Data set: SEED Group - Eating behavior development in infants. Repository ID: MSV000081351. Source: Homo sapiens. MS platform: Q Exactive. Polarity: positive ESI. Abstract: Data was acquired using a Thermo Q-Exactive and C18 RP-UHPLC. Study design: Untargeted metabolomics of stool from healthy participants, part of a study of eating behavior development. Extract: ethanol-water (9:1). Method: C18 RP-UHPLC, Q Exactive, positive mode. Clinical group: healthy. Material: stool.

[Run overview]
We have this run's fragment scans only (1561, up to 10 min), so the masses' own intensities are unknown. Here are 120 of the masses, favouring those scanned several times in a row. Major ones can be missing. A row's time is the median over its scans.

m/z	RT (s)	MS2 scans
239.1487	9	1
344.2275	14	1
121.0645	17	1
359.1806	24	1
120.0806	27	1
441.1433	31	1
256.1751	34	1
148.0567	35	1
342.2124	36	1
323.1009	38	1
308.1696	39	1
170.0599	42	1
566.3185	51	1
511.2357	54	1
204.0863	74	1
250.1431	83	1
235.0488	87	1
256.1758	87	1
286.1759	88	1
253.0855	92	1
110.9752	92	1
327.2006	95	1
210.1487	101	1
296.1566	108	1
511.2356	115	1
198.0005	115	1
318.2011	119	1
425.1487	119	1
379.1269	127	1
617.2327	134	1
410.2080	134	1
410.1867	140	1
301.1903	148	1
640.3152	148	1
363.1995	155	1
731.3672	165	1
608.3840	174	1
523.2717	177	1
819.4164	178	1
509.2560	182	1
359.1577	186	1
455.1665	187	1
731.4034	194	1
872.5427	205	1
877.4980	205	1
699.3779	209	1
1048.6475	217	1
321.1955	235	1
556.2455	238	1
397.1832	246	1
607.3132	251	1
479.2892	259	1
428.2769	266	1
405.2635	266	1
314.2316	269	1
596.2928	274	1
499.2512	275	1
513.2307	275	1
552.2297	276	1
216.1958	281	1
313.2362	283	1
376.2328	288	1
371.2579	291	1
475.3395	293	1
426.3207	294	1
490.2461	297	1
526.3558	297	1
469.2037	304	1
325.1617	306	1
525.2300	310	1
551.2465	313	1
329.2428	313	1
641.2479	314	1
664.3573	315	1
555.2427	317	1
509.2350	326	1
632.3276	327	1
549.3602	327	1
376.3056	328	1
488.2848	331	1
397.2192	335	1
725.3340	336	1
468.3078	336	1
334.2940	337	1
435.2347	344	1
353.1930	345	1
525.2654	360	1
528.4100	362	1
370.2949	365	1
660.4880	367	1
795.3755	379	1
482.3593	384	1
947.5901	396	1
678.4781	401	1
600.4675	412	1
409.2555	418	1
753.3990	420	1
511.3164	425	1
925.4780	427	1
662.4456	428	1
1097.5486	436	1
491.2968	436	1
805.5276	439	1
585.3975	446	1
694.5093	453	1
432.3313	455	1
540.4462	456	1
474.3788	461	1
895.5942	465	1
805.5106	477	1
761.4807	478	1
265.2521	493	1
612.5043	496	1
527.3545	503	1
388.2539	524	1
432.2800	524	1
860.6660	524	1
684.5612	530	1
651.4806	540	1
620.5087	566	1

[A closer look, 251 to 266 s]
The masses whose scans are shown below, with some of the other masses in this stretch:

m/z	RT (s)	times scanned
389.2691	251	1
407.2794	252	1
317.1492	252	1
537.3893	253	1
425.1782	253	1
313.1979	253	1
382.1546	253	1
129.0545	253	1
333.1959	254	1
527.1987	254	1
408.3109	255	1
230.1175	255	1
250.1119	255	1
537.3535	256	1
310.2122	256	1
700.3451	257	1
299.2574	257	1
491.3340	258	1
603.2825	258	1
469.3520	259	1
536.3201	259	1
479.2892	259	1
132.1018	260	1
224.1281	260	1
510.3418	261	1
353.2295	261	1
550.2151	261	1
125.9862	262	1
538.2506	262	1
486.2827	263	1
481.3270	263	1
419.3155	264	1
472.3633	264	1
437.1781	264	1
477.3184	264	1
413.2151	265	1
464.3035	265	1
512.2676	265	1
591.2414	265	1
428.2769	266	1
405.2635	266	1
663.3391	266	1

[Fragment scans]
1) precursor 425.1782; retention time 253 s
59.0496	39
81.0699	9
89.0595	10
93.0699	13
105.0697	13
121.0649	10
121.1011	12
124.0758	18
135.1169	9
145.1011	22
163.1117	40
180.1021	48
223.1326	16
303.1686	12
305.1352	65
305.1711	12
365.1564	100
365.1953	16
Precursor loses C2H4O2 to 365.1564. By mass alone: 163.1117 C11H15O+, 145.1011 C11H13+, 135.1169 C10H15+, 124.0758 C7H10NO+, 121.1011 C9H13+, 121.0649 C8H9O+, 105.0697 C8H9+, 93.0699 C7H9+, 89.0595 C4H9O2+, 81.0699 C6H9+, 59.0496 C3H7O+.

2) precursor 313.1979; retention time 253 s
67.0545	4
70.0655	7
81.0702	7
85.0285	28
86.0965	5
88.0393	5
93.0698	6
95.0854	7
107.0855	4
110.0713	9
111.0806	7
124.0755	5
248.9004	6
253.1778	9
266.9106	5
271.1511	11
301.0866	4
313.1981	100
Precursor loses C3H6 to 271.1511, C2H4O2 to 253.1778. By mass alone: 124.0755 C7H10NO+, 111.0806 C7H11O+, 110.0713 C5H8N3+, 107.0855 C8H11+, 95.0854 C7H11+, 93.0698 C7H9+, 88.0393 C3H6NO2+, 86.0965 C5H12N+, 85.0285 C4H5O2+, 81.0702 C6H9+, 70.0655 C4H8N+, 67.0545 C5H7+. Often a marker: 110.0713 (histidine immonium), 86.0965 (leucine or isoleucine immonium), 70.0655 (proline immonium); isomers are possible. Candidate ion formulas, none certain: C13H25N6O3+, score 0.16.

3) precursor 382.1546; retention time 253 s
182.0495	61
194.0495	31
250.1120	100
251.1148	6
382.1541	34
[M+H]+ of C16H23N5O4S, probably CSc1nc(NCC=C(C)C)c2ncn(C3OC(CO)C(O)C3O)c2n1. Likely class: Purine nucleosides.
Ranked candidates for C16H23N5O4S [M+H]+:
- CSc1nc(NCC=C(C)C)c2ncn(C3OC(CO)C(O)C3O)c2n1 75%
- none of these 25%
Peak assignments:
- 182.0495 = C6H8N5S+
- 194.0495 = C7H8N5S+
- 250.1120 = C11H16N5S+ (piece *n1cnc2c(NCC=C(C)C)nc(SC)nc21)
- 382.1541 = C16H24N5O4S+ precursor

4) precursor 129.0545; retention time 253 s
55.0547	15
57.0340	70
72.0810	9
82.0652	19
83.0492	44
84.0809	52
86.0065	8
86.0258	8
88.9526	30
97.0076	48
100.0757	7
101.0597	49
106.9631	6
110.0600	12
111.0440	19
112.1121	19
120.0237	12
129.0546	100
Precursor loses H2O to 111.0440, CO to 101.0597, CH2O2 to 83.0492, C2H2O3 to 55.0547. By mass alone: 111.0440 C6H7O2+, 101.0597 C5H9O2+, 83.0492 C5H7O+, 57.0340 C3H5O+, 55.0547 C4H7+.

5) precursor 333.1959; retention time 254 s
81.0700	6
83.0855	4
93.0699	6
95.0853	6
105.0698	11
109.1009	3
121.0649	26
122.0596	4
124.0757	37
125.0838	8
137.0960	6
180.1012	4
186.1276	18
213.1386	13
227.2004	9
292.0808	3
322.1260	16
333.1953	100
Candidate ion formulas, none certain: C22H25N2O+, score 0.54. Top candidate: [M+H]+ of C22H24N2O. Under C22H25N2O+: assigned ions: 213.1386 C14H17N2+, 186.1276 C13H16N+, 137.0960 C9H13O+, 124.0757 C7H10NO+, 122.0596 C7H8NO+, 121.0649 C8H9O+, 109.1009 C8H13+, 105.0698 C8H9+, 95.0853 C7H11+, 93.0699 C7H9+, 83.0855 C6H11+, 81.0700 C6H9+.

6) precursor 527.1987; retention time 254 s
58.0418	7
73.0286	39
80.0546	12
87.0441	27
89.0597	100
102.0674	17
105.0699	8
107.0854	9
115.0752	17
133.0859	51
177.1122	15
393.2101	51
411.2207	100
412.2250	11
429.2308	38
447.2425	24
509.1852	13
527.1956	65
Precursor loses SO3 to 447.2425. By mass alone: 115.0752 C6H11O2+, 107.0854 C8H11+, 105.0699 C8H9+, 89.0597 C4H9O2+, 87.0441 C4H7O2+, 73.0286 C3H5O2+. Often a marker: 89.0597 (polyethylene glycol unit); isomers are possible.

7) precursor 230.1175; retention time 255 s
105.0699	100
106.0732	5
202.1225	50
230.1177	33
Ion formula C14H16NO2+; adduct and structure open.
Peak assignments:
- 105.0699 = C8H9+
- 202.1225 = C13H16NO+ (CO lost)
- 230.1177 = C14H16NO2+ precursor

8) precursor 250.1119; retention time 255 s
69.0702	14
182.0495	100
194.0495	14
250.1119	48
Ion formula C11H16N5S+; adduct and structure open.
Peak assignments:
- 69.0702 = C5H9+
- 182.0495 = C6H8N5S+ (C5H8 lost)
- 194.0495 = C7H8N5S+ (C4H8 lost)
- 250.1119 = C11H16N5S+ precursor

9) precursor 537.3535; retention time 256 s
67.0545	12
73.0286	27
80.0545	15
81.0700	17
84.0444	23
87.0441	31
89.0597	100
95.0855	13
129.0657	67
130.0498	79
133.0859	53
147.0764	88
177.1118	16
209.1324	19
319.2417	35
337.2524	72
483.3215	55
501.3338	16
[M+H]+ of C29H48N2O7; probably Gln-CA, CC(CCC(=O)NC(CCC(N)=O)C(=O)O)C1CCC2C3C(O)CC4CC(O)CCC4(C)C3CC(O)C12C or a near isomer. Likely class: Steroids and steroid derivatives.
Peak assignments:
- 67.0545 = C5H7+
- 73.0286 = C3H5O2+
- 81.0700 = C6H9+
- 84.0444 = C4H6NO+
- 87.0441 = C4H7O2+
- 95.0855 = C7H11+
- 129.0657 = C5H9N2O2+
- 130.0498 = C5H8NO3+
- 147.0764 = C5H11N2O3+
- 209.1324 = C16H17+
- 483.3215 = C29H43N2O4+ (3 H2O lost)
- 501.3338 = C29H45N2O5+ (2 H2O lost)

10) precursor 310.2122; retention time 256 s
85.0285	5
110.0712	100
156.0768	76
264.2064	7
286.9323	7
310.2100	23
Level 2: C10:0 N-Acyl Histidine | C16H27N3O3 | [M+H]+ | CCCCCCCCCC(=O)NC(Cc1c[nH]cn1)C(=O)O Could also be His-C10:0 (CCCCCCCCCC(=O)NC(Cc1ncc[nH]1)C(=O)O).
Peak assignments:
- 110.0712 = C5H8N3+
- 156.0768 = C6H10N3O2+
- 264.2064 = C15H26N3O+ (CH2O2 lost)
- 310.2100 = C16H28N3O3+ precursor

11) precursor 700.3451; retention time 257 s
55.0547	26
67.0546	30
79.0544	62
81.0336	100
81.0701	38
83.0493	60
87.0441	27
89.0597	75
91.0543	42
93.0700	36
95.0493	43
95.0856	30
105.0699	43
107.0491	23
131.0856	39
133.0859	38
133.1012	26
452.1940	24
By mass alone: 131.0856 C10H11+, 107.0491 C7H7O+, 105.0699 C8H9+, 95.0856 C7H11+, 95.0493 C6H7O+, 93.0700 C7H9+, 91.0543 C7H7+, 89.0597 C4H9O2+, 87.0441 C4H7O2+, 83.0493 C5H7O+, 81.0701 C6H9+, 81.0336 C5H5O+, 79.0544 C6H7+, 67.0546 C5H7+, 55.0547 C4H7+. Often a marker: 91.0543 (benzyl or tropylium), 89.0597 (polyethylene glycol unit); isomers are possible. Candidate ion formulas, none certain: C34H55NO12P+, score 0.46.

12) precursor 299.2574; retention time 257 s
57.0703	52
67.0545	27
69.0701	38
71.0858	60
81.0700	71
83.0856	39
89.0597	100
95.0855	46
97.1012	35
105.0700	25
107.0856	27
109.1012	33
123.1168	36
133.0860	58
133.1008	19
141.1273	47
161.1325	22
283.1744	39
Ion C18H35O3+, likely [M+H]+ of C18H34O3; structure open.
Ranked candidates for C18H34O3 [M+H]+:
- FA 18:1+1O, CCCCCCCCC1OC1CCCCCCCC(=O)O 6%
- 10-Oxooctadecanoic acid, CCCCCCCCC(=O)CCCCCCCCC(=O)O 4%
- none of these 90%
Peak assignments:
- 57.0703 = C4H9+
- 67.0545 = C5H7+
- 69.0701 = C5H9+
- 71.0858 = C5H11+
- 81.0700 = C6H9+
- 83.0856 = C6H11+
- 95.0855 = C7H11+
- 97.1012 = C7H13+
- 105.0700 = C8H9+
- 107.0856 = C8H11+
- 109.1012 = C8H13+
- 123.1168 = C9H15+
- 141.1273 = C9H17O+
- 161.1325 = C12H17+

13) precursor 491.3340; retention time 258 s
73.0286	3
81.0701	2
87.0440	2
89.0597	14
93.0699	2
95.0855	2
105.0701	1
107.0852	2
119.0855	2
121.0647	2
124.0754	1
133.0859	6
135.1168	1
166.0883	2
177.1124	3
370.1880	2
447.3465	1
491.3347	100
Ion C27H48NaO6+, likely [M+Na]+ of C27H48O6; structure open.
Peak assignments:
- 73.0286 = C3H5O2+
- 81.0701 = C6H9+
- 87.0440 = C4H7O2+
- 93.0699 = C7H9+
- 95.0855 = C7H11+
- 105.0701 = C8H9+
- 107.0852 = C8H11+
- 119.0855 = C9H11+
- 121.0647 = C8H9O+
- 135.1168 = C10H15+
- 491.3347 = C27H48NaO6+ precursor

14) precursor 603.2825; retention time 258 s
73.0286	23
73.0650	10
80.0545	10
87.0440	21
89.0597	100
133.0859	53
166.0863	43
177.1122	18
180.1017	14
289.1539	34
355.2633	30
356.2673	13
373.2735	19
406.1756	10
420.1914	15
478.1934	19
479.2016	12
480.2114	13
Ion C33H39N4O7+, likely [M+H]+ of C33H38N4O7; structure open. This scan alone may not settle the call.
Peak assignments:
- 73.0286 = C3H5O2+
- 73.0650 = C4H9O+
- 87.0440 = C4H7O2+
- 166.0863 = C9H12NO2+
- 180.1017 = C10H14NO2+
- 289.1539 = C16H21N2O3+
- 406.1756 = C23H24N3O4+
- 420.1914 = C24H26N3O4+
- 480.2114 = C26H30N3O6+

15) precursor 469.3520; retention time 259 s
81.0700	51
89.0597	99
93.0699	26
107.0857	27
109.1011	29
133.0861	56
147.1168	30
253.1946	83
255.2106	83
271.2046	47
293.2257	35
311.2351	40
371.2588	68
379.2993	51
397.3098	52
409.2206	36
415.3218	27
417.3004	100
Elutes with scan 13, and together they fit one molecule, C27H48O6, as [M+Na]+ there and [M+H]+ here. That would make the ion C27H49O6+.
Peak assignments:
- 81.0700 = C6H9+
- 93.0699 = C7H9+
- 107.0857 = C8H11+
- 109.1011 = C8H13+
- 147.1168 = C11H15+
- 253.1946 = C19H25+
- 255.2106 = C19H27+
- 371.2588 = C24H35O3+
- 379.2993 = C27H39O+
- 397.3098 = C27H41O2+
- 415.3218 = C27H43O3+ (3 H2O lost)
- 417.3004 = C26H41O4+

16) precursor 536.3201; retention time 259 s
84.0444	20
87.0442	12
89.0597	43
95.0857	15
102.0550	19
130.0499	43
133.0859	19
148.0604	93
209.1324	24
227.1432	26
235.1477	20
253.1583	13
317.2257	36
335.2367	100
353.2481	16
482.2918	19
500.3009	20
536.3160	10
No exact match. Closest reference: Glu-aMCA, CC(CCC(=O)NC(CCC(=O)O)C(=O)O)C1CCC2C3C(O)C(O)C4CC(O)CCC4(C)C3CCC12C ([M+H]+ 538.3374), shifted by -2.0157 (-H2). So [M+H]+ of C29H45NO8. The scaffold is a hypothesis.
Peak assignments:
- 84.0444 = C4H6NO+
- 95.0857 = C7H11+
- 102.0550 = C4H8NO2+
- 130.0499 = C5H8NO3+
- 148.0604 = C5H10NO4+
- 209.1324 = C16H17+
- 227.1432 = C16H19O+
- 235.1477 = C18H19+
- 253.1583 = C18H21O+
- 353.2481 = C24H33O2+
- 482.2918 = C29H40NO5+ (3 H2O lost)
- 500.3009 = C29H42NO6+ (2 H2O lost)
- 536.3160 = C29H46NO8+ precursor

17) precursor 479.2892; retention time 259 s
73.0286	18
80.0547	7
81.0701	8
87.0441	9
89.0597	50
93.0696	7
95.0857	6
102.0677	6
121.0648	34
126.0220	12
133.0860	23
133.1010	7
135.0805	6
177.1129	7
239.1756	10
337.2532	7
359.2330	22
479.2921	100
By mass alone: 135.0805 C9H11O+, 121.0648 C8H9O+, 95.0857 C7H11+, 93.0696 C7H9+, 89.0597 C4H9O2+, 87.0441 C4H7O2+, 81.0701 C6H9+, 73.0286 C3H5O2+. Often a marker: 89.0597 (polyethylene glycol unit); isomers are possible.

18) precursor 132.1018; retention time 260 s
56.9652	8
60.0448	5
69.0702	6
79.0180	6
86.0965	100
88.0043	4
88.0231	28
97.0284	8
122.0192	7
[M+H]+ of C6H13NO2; a weak lead is Leucine, CC(C)CC(N)C(=O)O or something close to it. Likely class: Carboxylic acids and derivatives.
Peak assignments:
- 60.0448 = C2H6NO+ (C4H8O lost)
- 69.0702 = C5H9+ (CH5NO2 lost)
- 86.0965 = C5H12N+ (CH2O2 lost)

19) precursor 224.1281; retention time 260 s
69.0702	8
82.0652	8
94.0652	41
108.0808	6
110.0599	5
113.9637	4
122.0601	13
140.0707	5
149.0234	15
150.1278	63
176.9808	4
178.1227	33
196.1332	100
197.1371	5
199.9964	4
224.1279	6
Ion formula C12H18NO3+; adduct and structure open. Likely class: Carboxylic acids and derivatives.
Peak assignments:
- 69.0702 = C5H9+
- 82.0652 = C5H8N+
- 94.0652 = C6H8N+
- 108.0808 = C7H10N+
- 110.0599 = C6H8NO+
- 122.0601 = C7H8NO+
- 140.0707 = C7H10NO2+ (C5H8O lost)
- 150.1278 = C10H16N+ (C2H2O3 lost)
- 178.1227 = C11H16NO+ (CH2O2 lost)
- 196.1332 = C11H18NO2+ (CO lost)
- 224.1279 = C12H18NO3+ precursor

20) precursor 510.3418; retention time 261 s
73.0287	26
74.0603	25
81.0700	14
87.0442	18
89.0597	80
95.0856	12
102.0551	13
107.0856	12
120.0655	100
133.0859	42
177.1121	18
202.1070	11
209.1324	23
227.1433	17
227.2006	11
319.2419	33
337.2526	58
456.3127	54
[M+H]+ of C28H47NO7; probably Thr-CA, CC(O)C(NC(=O)CCC(C)C1CCC2C3C(O)CC4CC(O)CCC4(C)C3CC(O)C12C)C(=O)O or a near isomer. Likely class: Steroids and steroid derivatives.
Peak assignments:
- 73.0287 = C3H5O2+
- 74.0603 = C3H8NO+
- 81.0700 = C6H9+
- 87.0442 = C4H7O2+
- 95.0856 = C7H11+
- 102.0551 = C4H8NO2+
- 107.0856 = C8H11+
- 120.0655 = C4H10NO3+
- 202.1070 = C9H16NO4+
- 209.1324 = C16H17+
- 227.1433 = C16H19O+
- 227.2006 = C14H27O2+
- 456.3127 = C28H42NO4+ (3 H2O lost)

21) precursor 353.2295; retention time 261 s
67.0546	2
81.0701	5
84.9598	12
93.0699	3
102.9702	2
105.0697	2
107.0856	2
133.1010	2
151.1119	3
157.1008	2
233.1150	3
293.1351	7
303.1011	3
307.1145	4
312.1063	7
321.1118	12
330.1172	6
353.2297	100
Ion formula C18H34NaO5+; adduct and structure open. This scan alone may not settle the call.

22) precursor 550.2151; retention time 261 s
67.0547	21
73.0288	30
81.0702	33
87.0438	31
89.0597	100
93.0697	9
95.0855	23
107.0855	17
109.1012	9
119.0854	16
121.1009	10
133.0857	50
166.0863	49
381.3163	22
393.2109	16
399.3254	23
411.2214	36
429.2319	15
By mass alone: 121.1009 C9H13+, 119.0854 C9H11+, 109.1012 C8H13+, 107.0855 C8H11+, 95.0855 C7H11+, 93.0697 C7H9+, 89.0597 C4H9O2+, 87.0438 C4H7O2+, 81.0702 C6H9+, 73.0288 C3H5O2+, 67.0547 C5H7+. Often a marker: 89.0597 (polyethylene glycol unit); isomers are possible. Candidate ion formulas, none certain: C20H40NO14S+, score 0.11.

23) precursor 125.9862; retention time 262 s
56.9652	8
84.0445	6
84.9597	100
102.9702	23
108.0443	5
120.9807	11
Probably not a sample metabolite as such: calcium adduct ion, CaC3H4NO2+.

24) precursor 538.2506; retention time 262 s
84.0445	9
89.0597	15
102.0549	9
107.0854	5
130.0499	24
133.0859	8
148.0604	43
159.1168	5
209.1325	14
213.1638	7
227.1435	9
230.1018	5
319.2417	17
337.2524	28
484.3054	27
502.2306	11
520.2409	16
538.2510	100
Precursor loses H2O to 520.2409, 2 H2O to 502.2306. By mass alone: 159.1168 C12H15+, 130.0499 C5H8NO3+, 107.0854 C8H11+, 102.0549 C4H8NO2+, 89.0597 C4H9O2+, 84.0445 C4H6NO+. Often a marker: 89.0597 (polyethylene glycol unit), 84.0445 (glutamate or glutamine fragment); isomers are possible.

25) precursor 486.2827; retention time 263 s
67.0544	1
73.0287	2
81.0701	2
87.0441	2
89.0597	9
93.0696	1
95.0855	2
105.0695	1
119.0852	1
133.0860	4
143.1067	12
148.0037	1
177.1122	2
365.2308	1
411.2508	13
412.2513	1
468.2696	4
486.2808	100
Precursor loses C2H5NO2 to 411.2508. Candidate ion formulas, none certain: C21H45NO9P+, score 0.86; C26H41NNaO6+, score 0.10. Top candidate: [M+H]+ of C21H44NO9P. Under C21H45NO9P+: assigned product ions: 468.2696 C21H43NO8P+, 411.2508 C19H40O7P+, 177.1122 C8H17O4+, 143.1067 C8H15O2+, 119.0852 C9H11+, 105.0695 C8H9+, 95.0855 C7H11+, 93.0696 C7H9+, 89.0597 C4H9O2+, 87.0441 C4H7O2+, 81.0701 C6H9+, 73.0287 C3H5O2+, 67.0544 C5H7+.

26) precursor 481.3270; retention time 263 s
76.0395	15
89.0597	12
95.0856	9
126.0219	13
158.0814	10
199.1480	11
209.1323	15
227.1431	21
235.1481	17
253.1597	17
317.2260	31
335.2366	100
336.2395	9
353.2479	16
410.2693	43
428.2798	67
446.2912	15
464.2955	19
Tentatively 7-oxo-glycodeoxycholate, CC(CCC(=O)NCC(=O)O)C1CCC2C3C(=O)CC4CC(O)CCC4(C)C3CC(O)C12C (C26H41NO6, [M+NH4]+). Likely class: Steroids and steroid derivatives.
Ranked candidates for C26H41NO6 [M+NH4]+:
- 7-oxo-glycodeoxycholate, CC(CCC(=O)NCC(=O)O)C1CCC2C3C(=O)CC4CC(O)CCC4(C)C3CC(O)C12C 58%
- none of these 42%
Peak assignments:
- 76.0395 = C2H6NO2+
- 95.0856 = C7H11+
- 158.0814 = C7H12NO3+
- 199.1480 = C15H19+
- 209.1323 = C16H17+
- 227.1431 = C16H19O+
- 235.1481 = C18H19+
- 253.1597 = C18H21O+
- 317.2260 = C24H29+
- 335.2366 = C24H31O+
- 353.2479 = C24H33O2+
- 410.2693 = C26H36NO3+
- 428.2798 = C26H38NO4+ (2 H2O + NH3 lost)
- 446.2912 = C26H40NO5+ (H2O + NH3 lost)

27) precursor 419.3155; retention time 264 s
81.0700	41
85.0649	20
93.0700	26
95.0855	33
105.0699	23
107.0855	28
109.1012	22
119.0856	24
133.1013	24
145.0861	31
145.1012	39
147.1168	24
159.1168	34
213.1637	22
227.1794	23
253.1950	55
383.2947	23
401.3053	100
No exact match. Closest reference: Deoxycholic acid, CC(CCC(=O)O)C1CCC2C3CCC4CC(O)CCC4(C)C3CC(O)C12C ([M+H-H2O]+ 375.2894), shifted by +44.0262 (+C2H4O). That gives C26H43O4+. Treat the relationship as a lead only.
Peak assignments:
- 81.0700 = C6H9+
- 85.0649 = C5H9O+
- 93.0700 = C7H9+
- 95.0855 = C7H11+
- 105.0699 = C8H9+
- 107.0855 = C8H11+
- 109.1012 = C8H13+
- 119.0856 = C9H11+
- 145.1012 = C11H13+
- 147.1168 = C11H15+
- 159.1168 = C12H15+
- 383.2947 = C26H39O2+ (2 H2O lost)
- 401.3053 = C26H41O3+ (H2O lost)

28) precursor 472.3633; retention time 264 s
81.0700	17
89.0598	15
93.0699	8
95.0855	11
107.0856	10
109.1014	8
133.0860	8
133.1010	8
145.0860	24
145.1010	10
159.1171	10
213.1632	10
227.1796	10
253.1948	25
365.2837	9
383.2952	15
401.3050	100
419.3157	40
Ion C26H50NO6+, likely [M+NH4]+ of C26H46O6; structure open. Likely class: Steroids and steroid derivatives.
Ranked candidates for C26H46O6 [M+NH4]+:
- 27-Norcholestanehexol, CC(CCC(O)C(O)CO)C1CCC2C3C(O)CC4CC(O)CCC4(C)C3CC(O)C12C 44%
- none of these 56%
Peak assignments:
- 81.0700 = C6H9+
- 93.0699 = C7H9+
- 95.0855 = C7H11+
- 107.0856 = C8H11+
- 109.1014 = C8H13+
- 145.0860 = C7H13O3+
- 145.1010 = C11H13+
- 159.1171 = C12H15+
- 213.1632 = C16H21+
- 227.1796 = C17H23+
- 253.1948 = C19H25+
- 383.2952 = C26H39O2+
- 401.3050 = C26H41O3+
- 419.3157 = C26H43O4+ (2 H2O + NH3 lost)

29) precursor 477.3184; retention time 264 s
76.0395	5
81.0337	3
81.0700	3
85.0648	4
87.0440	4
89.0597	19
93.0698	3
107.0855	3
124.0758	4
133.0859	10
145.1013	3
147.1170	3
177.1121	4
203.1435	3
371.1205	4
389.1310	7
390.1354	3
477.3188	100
Comes out with scan 28, and together they fit one molecule, C26H46O6, as [M+NH4]+ there and [M+Na]+ here. [M+Na]+ of C26H46O6; a weak lead is 27-Norcholestanehexol, CC(CCC(O)C(O)CO)C1CCC2C3C(O)CC4CC(O)CCC4(C)C3CC(O)C12C or something close to it. Another ion of the same compound would help confirm this.
Peak assignments:
- 81.0337 = C5H5O+
- 81.0700 = C6H9+
- 85.0648 = C5H9O+
- 87.0440 = C4H7O2+
- 93.0698 = C7H9+
- 107.0855 = C8H11+
- 145.1013 = C11H13+
- 147.1170 = C11H15+
- 203.1435 = C14H19O+
- 477.3188 = C26H46NaO6+ precursor

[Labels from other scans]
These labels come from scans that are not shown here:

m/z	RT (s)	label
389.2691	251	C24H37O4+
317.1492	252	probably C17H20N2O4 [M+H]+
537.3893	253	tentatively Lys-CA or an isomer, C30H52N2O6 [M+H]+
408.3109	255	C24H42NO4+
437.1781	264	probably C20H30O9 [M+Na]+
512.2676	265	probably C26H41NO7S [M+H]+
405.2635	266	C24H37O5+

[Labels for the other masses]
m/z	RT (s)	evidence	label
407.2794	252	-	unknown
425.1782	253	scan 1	unknown
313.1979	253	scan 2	unknown
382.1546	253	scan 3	likely CSc1nc(NCC=C(C)C)c2ncn(C3OC(CO)C(O)C3O)c2n1, C16H23N5O4S [M+H]+
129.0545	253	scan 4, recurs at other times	unknown (perhaps background, or a peak's tail)
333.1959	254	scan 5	unknown
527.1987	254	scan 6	unknown
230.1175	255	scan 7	C14H16NO2+
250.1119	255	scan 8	C11H16N5S+
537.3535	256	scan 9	likely Gln-CA or an isomer, C29H48N2O7 [M+H]+
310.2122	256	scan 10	putatively C10:0 N-Acyl Histidine or an isomer, C16H27N3O3 [M+H]+
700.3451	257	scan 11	unknown
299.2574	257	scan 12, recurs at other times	probably C18H34O3 [M+H]+ (perhaps background, or a peak's tail)
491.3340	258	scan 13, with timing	probably [M+Na]+ of the molecule that gives 469.3520 (C27H48O6)
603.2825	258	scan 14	probably C33H38N4O7 [M+H]+
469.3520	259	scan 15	probably C27H48O6 [M+H]+
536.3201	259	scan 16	probably C29H45NO8 [M+H]+
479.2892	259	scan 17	unknown
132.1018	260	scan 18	tentatively Leucine or an isomer, C6H13NO2 [M+H]+
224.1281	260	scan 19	C12H18NO3+
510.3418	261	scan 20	likely Thr-CA or an isomer, C28H47NO7 [M+H]+
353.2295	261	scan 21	probably C18H34NaO5+
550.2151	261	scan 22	unknown
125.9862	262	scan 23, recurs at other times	probably a calcium adduct ion (perhaps background, or a peak's tail)
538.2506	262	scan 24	unknown
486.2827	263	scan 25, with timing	probably [M+Na]+ of the molecule that gives 481.3270 (tentatively 7-oxo-glycodeoxycholate)
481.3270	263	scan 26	tentatively 7-oxo-glycodeoxycholate, C26H41NO6 [M+NH4]+
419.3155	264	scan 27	C26H43O4+
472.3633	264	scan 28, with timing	probably [M+NH4]+ of the molecule that gives 477.3184 (tentatively 27-Norcholestanehexol or an isomer)
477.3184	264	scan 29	tentatively 27-Norcholestanehexol or an isomer, C26H46O6 [M+Na]+
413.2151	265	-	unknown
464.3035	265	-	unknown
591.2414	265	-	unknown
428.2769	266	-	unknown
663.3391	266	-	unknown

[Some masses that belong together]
- At 259 s, 2 masses probably come from one molecule, C27H48O6: 469.3520 [M+H]+ and 491.3340 [M+Na]+.
- At 263 s, 2 masses probably come from one molecule, tentatively 7-oxo-glycodeoxycholate (C26H41NO6): 481.3270 [M+NH4]+ and 486.2827 [M+Na]+.
- At 264 s, 2 masses probably come from one molecule, tentatively 27-Norcholestanehexol or an isomer (C26H46O6): 477.3184 [M+Na]+ and 472.3633 [M+NH4]+.